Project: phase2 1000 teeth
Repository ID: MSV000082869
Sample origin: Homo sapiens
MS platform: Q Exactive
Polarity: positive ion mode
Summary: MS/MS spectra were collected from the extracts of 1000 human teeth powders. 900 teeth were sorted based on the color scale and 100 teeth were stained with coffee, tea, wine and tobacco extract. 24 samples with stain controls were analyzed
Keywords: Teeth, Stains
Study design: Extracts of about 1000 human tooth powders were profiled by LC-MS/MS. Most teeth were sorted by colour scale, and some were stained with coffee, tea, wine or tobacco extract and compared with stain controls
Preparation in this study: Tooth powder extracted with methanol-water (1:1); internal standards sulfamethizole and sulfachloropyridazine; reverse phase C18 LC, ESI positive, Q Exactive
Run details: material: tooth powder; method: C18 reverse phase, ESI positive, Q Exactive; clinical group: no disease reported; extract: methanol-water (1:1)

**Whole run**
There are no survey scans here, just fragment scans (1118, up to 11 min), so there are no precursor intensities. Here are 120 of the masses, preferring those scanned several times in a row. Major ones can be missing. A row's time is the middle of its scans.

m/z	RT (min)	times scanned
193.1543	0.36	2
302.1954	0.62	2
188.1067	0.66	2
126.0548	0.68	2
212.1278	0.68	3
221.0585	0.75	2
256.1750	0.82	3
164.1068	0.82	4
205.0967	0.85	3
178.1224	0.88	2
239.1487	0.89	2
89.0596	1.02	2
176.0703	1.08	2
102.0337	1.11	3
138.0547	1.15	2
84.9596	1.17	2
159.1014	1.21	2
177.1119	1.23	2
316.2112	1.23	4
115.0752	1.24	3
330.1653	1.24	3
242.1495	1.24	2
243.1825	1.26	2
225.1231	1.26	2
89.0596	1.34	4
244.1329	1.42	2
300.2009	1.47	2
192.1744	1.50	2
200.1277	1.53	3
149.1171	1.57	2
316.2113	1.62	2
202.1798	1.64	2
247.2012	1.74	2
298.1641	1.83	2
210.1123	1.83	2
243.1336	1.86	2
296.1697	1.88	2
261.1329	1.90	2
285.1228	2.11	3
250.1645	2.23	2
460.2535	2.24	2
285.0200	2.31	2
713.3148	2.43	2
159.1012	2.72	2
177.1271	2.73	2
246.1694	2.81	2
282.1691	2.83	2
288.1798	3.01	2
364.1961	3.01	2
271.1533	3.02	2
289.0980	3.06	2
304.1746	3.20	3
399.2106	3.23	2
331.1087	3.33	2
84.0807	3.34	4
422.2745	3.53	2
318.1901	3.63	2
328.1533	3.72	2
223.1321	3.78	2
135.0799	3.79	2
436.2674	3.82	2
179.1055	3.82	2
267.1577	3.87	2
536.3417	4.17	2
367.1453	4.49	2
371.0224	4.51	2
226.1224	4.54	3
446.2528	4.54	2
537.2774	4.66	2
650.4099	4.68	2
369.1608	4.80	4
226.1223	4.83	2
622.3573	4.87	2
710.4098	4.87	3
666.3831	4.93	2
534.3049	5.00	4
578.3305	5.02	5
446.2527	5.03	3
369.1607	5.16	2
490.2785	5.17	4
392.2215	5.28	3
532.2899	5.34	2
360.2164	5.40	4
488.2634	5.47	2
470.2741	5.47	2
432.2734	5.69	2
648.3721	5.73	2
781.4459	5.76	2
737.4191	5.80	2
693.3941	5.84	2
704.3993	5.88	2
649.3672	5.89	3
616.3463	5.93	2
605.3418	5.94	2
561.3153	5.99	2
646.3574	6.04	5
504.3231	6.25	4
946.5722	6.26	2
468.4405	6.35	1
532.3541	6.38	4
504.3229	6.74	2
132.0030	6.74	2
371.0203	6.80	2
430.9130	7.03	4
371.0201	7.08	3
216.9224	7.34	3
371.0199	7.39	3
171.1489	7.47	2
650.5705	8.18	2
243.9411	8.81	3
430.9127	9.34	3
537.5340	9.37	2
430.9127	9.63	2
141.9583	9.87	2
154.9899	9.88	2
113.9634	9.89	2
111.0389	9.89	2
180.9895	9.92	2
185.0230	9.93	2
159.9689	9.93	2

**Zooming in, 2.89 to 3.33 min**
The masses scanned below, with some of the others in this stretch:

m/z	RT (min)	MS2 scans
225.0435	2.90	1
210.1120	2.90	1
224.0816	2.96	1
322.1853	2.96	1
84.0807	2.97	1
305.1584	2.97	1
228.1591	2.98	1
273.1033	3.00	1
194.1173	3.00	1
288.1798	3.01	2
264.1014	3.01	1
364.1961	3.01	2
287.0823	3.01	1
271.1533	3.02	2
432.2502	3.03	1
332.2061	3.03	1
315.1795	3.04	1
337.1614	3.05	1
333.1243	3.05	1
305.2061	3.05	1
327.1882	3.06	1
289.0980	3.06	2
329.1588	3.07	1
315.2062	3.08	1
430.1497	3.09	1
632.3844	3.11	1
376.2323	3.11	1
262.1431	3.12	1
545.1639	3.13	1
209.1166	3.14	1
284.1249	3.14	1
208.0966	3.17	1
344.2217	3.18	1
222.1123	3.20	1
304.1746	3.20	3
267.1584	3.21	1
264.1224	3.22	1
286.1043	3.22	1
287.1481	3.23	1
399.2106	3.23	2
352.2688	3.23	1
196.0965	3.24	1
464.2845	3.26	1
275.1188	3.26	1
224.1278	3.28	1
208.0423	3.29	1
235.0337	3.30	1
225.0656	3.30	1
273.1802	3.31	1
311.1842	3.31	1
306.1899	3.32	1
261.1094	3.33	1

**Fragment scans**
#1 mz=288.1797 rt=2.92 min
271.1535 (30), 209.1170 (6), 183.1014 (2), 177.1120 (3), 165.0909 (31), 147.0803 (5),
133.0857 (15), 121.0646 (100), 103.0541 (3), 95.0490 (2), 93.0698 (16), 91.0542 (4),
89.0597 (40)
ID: Assigned product ions: 271.1535 C14H23O5+, 121.0646 C8H9O+, 89.0597 C4H9O2+. Composition C14H26NO5+; not identified further.

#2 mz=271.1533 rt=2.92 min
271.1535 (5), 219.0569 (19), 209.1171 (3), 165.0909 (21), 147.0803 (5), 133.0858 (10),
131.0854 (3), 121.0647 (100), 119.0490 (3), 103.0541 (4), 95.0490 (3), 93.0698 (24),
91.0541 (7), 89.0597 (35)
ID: Assigned product ions: 121.0647 C8H9O+, 93.0698 C7H9+, 89.0597 C4H9O2+. Composition C14H23O5+; not identified further.

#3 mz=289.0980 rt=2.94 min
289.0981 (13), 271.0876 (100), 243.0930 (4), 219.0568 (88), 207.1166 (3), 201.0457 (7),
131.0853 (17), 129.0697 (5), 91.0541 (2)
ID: Ion C16H18O3P+, likely [M+H]+ of C16H17O3P; structure open. Class: Benzene and substituted derivatives.
Possible structures for C16H17O3P [M+H]+ (probability): 3-diphenylphosphoryl-2-methylpropanoic acid, CC(CP(=O)(c1ccccc1)c1ccccc1)C(=O)O 0.17 | 2-diphenylphosphorylbutanoic acid, CCC(C(=O)O)P(=O)(c1ccccc1)c1ccccc1 0.12 | 2-diphenylphosphoryl-1-[(2S)-oxiran-2-yl]ethanol, O=P(CC(O)C1CO1)(c1ccccc1)c1ccccc1 0.08 | 4-diphenylphosphorylbut-3-ene-1,2-diol, O=P(C=CC(O)CO)(c1ccccc1)c1ccccc1 0.07 | something else 0.56

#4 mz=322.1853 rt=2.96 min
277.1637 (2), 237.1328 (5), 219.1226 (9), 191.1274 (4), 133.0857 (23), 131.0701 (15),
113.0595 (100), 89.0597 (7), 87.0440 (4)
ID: Ion C14H28NO7+, likely [M+NH4]+ of C14H24O7; structure open.

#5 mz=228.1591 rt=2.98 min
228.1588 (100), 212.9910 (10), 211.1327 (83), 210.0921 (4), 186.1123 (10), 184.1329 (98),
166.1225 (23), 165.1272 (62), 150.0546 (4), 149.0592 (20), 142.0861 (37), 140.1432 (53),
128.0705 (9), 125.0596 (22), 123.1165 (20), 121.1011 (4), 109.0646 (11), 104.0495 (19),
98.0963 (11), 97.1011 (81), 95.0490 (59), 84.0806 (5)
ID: Assigned product ions: 211.1327 C12H19O3+, 184.1329 C10H18NO2+. Composition C12H22NO3+; not identified further.

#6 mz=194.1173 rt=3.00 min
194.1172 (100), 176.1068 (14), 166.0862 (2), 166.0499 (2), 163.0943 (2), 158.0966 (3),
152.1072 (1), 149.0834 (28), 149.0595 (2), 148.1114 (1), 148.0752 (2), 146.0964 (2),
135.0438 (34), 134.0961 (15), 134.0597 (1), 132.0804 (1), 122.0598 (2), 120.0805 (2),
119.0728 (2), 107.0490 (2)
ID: Ion C11H16NO2+, likely [M+H]+ of C11H15NO2; structure open.
Possible structures for C11H15NO2 [M+H]+ (probability): 1-[4-(3-hydroxypropylamino)phenyl]ethanone, CC(=O)c1ccc(NCCCO)cc1 0.06 | 4-[ethyl(2-hydroxyethyl)amino]benzaldehyde, CCN(CCO)c1ccc(C=O)cc1 0.04 | something else 0.90

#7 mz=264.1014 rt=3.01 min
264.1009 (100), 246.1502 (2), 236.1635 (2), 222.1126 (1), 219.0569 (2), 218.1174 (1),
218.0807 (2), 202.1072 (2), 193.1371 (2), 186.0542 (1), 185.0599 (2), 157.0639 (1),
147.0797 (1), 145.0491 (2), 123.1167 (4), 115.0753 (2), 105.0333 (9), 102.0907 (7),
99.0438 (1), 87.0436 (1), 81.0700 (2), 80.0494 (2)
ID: Neutral losses: C6H6 to 186.0542. Fragments: 186.0542 C11H8NO2+, 185.0599 C12H9O2+, 157.0639 C11H9O+, 105.0333 C7H5O+, 99.0438 C5H7O2+, 80.0494 C5H6N+. Tentative composition C17H14NO2+.

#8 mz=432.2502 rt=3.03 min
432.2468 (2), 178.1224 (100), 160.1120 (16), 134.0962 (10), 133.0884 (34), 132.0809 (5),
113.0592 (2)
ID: Small ions: 160.1120 C11H14N+, 134.0962 C9H12N+, 132.0809 C9H10N+. Ranked ion formulas (unconfirmed): C21H39NO6P+, score 0.45.

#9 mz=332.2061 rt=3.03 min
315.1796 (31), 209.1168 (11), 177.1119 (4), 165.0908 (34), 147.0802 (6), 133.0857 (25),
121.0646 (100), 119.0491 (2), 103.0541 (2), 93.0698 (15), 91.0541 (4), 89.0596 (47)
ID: Neutral losses: NH3 to 315.1796. [M+NH4]+ of C16H26O6, probably 2-[2-[2-[2-(2-phenoxyethoxy)ethoxy]ethoxy]ethoxy]ethanol, OCCOCCOCCOCCOCCOc1ccccc1.
Possible structures for C16H26O6 [M+NH4]+ (probability): 2-[2-[2-[2-(2-phenoxyethoxy)ethoxy]ethoxy]ethoxy]ethanol, OCCOCCOCCOCCOCCOc1ccccc1 0.76 | something else 0.24

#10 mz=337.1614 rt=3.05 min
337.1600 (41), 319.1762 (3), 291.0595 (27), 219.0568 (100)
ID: Elutes with scan 9, and the two masses fit one molecule, C16H26O6, as [M+NH4]+ there and [M+Na]+ here. The ion is then C16H26NaO6+.

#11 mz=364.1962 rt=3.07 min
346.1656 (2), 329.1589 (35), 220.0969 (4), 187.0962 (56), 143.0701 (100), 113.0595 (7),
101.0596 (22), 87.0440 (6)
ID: Ion C16H30NO8+, likely [M+NH4]+ of C16H26O8; structure open.
Possible structures for C16H26O8 [M+NH4]+ (probability): C=C(C)C(=O)OCC(O)COCCOCC(O)COC(=O)C(=C)C 0.18 | C=C(C)C(=O)COC(O)COCCOCC(O)COC(=O)C(=C)C 0.05 | CC=CC(=O)OCC(O)COCCOCC(O)COC(=O)C=CC 0.04 | something else 0.73

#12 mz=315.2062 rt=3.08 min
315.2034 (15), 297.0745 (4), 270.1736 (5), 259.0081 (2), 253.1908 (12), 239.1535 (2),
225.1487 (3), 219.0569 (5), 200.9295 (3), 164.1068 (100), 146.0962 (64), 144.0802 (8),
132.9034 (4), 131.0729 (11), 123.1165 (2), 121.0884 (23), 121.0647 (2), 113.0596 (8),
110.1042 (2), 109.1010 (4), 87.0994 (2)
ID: Ion C19H27N2O2+, likely [M+H]+ of C19H26N2O2; structure open.

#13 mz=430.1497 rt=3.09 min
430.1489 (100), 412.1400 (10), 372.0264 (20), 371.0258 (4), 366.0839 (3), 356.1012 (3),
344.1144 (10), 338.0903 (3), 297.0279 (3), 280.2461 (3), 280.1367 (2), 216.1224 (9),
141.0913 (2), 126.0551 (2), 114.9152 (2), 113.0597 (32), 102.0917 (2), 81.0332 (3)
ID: Neutral losses: H2O to 412.1400. Small ions: 141.0913 C8H13O2+, 126.0551 C6H8NO2+, 113.0597 C6H9O2+, 102.0917 C5H12NO+, 81.0332 C5H5O+.

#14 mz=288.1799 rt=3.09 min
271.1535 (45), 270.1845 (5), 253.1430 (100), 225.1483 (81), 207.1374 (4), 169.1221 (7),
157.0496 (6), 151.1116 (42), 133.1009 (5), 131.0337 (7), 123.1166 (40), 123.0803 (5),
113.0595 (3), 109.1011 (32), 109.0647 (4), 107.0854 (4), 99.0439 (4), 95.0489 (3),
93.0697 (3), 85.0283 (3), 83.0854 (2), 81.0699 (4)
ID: Ion C14H26NO5+, likely [M+NH4]+ of C14H22O5; structure open.

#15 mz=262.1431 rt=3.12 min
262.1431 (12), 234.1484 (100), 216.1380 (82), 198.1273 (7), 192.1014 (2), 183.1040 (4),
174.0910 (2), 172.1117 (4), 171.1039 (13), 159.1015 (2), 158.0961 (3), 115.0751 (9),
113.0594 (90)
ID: Ion C15H20NO3+, likely [M+H]+ of C15H19NO3; structure open.

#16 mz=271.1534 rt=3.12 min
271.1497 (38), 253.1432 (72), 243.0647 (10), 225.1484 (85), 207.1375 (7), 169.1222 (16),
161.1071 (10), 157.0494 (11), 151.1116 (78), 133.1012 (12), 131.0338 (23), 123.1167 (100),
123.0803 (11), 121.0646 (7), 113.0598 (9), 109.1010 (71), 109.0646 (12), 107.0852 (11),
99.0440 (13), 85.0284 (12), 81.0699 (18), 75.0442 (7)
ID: Elutes with scan 14, and together they fit one molecule, C14H22O5, as [M+NH4]+ there and [M+H]+ here. So this ion is probably C14H23O5+.

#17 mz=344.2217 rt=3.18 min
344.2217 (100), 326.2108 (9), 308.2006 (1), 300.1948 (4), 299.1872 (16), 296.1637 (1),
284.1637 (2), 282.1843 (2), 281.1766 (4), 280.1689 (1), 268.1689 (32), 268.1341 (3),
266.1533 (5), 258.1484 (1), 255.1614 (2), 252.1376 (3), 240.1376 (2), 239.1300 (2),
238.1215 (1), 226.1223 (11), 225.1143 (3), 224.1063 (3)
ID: Ion C21H30NO3+, likely [M+H]+ of C21H29NO3; structure open.

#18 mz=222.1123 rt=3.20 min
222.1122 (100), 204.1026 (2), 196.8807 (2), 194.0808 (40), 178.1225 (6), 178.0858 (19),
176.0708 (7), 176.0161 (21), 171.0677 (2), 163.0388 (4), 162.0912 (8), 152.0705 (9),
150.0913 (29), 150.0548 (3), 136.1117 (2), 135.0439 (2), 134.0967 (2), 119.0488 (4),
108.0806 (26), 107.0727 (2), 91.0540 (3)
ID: Ion C12H16NO3+, likely [M+H]+ of C12H15NO3; structure open.
Possible structures for C12H15NO3 [M+H]+ (probability): ethyl 4-[acetyl(methyl)amino]benzoate, CCOC(=O)c1ccc(N(C)C(C)=O)cc1 0.08 | ethyl 4-acetamido-3-methylbenzoate, CCOC(=O)c1ccc(NC(C)=O)c(C)c1 0.05 | something else 0.87

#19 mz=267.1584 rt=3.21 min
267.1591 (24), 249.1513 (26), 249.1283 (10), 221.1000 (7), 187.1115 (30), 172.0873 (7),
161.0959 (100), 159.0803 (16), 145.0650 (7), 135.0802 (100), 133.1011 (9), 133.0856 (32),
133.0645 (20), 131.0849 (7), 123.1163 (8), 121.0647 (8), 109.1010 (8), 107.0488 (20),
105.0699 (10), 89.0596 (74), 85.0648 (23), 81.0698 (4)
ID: Composition C15H23O4+; not identified further.

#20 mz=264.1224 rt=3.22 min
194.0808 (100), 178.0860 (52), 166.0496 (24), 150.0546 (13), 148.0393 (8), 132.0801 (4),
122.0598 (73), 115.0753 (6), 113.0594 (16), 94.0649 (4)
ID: Composition C14H18NO4+; not identified further.

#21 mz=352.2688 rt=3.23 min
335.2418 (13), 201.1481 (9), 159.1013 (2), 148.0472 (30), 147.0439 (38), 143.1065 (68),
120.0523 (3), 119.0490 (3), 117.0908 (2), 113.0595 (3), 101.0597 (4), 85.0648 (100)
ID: Fragment formulas: 335.2418 C17H35O6+, 143.1065 C8H15O2+, 101.0597 C5H9O2+, 85.0648 C5H9O+. Ion C17H38NO6+, likely [M+NH4]+ of C17H34O6; structure open. Class: Organooxygen compounds.
Possible structures for C17H34O6 [M+NH4]+ (probability): C=COCC(C)OCC(C)OCC(C)OCC(C)OCC(C)O 0.44 | C=COC(C)COC(C)COC(C)COC(C)COC(C)CO 0.03 | CC(O)COC(C)COC(C)COC(C)COCC1CCCO1 0.03 | something else 0.50

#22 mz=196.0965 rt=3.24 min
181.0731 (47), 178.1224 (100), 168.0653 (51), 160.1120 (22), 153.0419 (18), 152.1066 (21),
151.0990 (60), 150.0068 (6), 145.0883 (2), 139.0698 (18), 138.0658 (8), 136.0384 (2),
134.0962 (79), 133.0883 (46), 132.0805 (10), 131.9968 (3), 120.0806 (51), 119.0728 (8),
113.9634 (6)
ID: Neutral losses: C2H4 to 168.0653, CO2 to 152.1066, CH2O2 + H2O to 132.0805. Ion C10H14NO3+, likely [M+H]+ of C10H13NO3; structure open.

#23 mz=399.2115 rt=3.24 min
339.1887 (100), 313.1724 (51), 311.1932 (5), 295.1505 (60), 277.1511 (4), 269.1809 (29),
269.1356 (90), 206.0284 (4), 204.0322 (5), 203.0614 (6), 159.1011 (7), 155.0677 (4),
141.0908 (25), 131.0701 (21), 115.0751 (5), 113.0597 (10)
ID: Small ions: 159.1011 C8H15O3+, 141.0908 C8H13O2+, 131.0701 C6H11O3+, 115.0751 C6H11O2+, 113.0597 C6H9O2+.

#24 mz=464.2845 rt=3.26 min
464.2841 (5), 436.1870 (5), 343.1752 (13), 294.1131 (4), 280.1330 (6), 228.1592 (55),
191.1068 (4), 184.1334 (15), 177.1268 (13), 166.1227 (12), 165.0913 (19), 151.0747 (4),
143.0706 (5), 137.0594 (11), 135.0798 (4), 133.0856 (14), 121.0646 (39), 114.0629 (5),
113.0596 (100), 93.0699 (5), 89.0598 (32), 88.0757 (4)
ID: Tentative composition C22H42NO9+.
Possible structures for C22H38O9 [M+NH4]+ (probability): OCCOCCOCCOCCOCCOCCOCCOCCOc1ccccc1 0.14 | something else 0.86

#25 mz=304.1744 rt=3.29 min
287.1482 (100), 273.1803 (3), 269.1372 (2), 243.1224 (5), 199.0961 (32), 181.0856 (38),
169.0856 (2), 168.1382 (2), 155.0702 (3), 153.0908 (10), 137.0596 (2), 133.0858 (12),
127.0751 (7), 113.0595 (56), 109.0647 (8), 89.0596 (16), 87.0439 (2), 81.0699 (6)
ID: Tentative composition C14H26NO6+.

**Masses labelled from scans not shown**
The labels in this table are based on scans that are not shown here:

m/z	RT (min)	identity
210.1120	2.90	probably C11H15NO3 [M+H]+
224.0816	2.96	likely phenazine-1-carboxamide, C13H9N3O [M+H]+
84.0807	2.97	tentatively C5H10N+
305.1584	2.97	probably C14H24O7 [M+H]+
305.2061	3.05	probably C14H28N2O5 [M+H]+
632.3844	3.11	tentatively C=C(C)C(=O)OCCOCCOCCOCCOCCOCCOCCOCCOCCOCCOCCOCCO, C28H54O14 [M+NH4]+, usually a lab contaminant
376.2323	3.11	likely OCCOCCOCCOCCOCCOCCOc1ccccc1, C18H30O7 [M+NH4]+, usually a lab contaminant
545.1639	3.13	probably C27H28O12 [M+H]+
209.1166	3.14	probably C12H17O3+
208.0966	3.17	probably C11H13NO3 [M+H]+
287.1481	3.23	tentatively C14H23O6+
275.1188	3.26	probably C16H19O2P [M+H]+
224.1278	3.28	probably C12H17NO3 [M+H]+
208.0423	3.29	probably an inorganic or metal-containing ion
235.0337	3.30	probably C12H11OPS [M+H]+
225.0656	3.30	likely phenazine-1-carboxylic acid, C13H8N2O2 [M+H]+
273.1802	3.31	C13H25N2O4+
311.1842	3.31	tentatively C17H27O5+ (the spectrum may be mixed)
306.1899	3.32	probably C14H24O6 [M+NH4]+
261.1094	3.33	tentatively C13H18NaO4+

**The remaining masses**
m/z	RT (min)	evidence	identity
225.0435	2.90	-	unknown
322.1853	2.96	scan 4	probably C14H24O7 [M+NH4]+
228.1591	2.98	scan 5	C12H22NO3+
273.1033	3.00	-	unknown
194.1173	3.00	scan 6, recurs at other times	probably C11H15NO2 [M+H]+ (perhaps background, or a peak's tail)
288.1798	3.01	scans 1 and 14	probably C14H22O5 [M+NH4]+, in a PEG-type series, so probably a contaminant
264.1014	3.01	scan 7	tentatively C17H14NO2+
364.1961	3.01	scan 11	probably C16H26O8 [M+NH4]+
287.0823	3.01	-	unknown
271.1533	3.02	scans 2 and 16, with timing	probably [M+H]+ of the molecule that gives 288.1798 (C14H22O5), in a PEG-type series, so probably a contaminant
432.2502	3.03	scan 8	unknown
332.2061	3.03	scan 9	likely 2-[2-[2-[2-(2-phenoxyethoxy)ethoxy]ethoxy]ethoxy]ethanol, C16H26O6 [M+NH4]+, usually a lab contaminant
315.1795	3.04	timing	probably [M+H]+ of the molecule that gives 332.2061 (C16H26O6), usually a lab contaminant
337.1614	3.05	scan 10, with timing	probably [M+Na]+ of the molecule that gives 332.2061 (C16H26O6), usually a lab contaminant
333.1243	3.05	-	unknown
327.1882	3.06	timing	probably [M+Na]+ of the molecule that gives 305.2061 (C14H28N2O5)
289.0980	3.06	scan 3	probably C16H17O3P [M+H]+
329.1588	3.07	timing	probably [M+H-H2O]+ of the molecule that gives 364.1961 (C16H26O8)
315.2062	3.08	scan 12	probably C19H26N2O2 [M+H]+
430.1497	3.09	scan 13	unknown
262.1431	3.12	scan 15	probably C15H19NO3 [M+H]+
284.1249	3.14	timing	probably [M+Na]+ of the molecule that gives 262.1431 (C15H19NO3)
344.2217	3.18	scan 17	probably C21H29NO3 [M+H]+
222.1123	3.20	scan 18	probably C12H15NO3 [M+H]+
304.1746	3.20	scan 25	tentatively C14H26NO6+
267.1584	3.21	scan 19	C15H23O4+
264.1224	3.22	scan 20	C14H18NO4+
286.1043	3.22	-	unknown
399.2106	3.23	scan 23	unknown
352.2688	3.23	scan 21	probably C17H34O6 [M+NH4]+
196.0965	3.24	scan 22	probably C10H13NO3 [M+H]+
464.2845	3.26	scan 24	tentatively C22H42NO9+, in a PEG-type series, so probably a contaminant

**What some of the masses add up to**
- At 3.01 min, 2 masses probably come from one molecule, C14H22O5, in a PEG-type series, so probably a contaminant: 288.1798 [M+NH4]+ and 271.1533 [M+H]+.
- At 3.01 min, 2 masses probably come from one molecule, C16H26O8: 364.1961 [M+NH4]+ and 329.1588 [M+H-H2O]+.
- At 3.03 min, 3 masses probably come from one molecule, likely 2-[2-[2-[2-(2-phenoxyethoxy)ethoxy]ethoxy]ethoxy]ethanol (C16H26O6), usually a lab contaminant: 332.2061 [M+NH4]+, 315.1795 [M+H]+ and 337.1614 [M+Na]+.
- At 3.05 min, 2 masses probably come from one molecule, C14H28N2O5: 305.2061 [M+H]+ and 327.1882 [M+Na]+.
- At 3.12 min, 2 masses probably come from one molecule, C15H19NO3: 262.1431 [M+H]+ and 284.1249 [M+Na]+.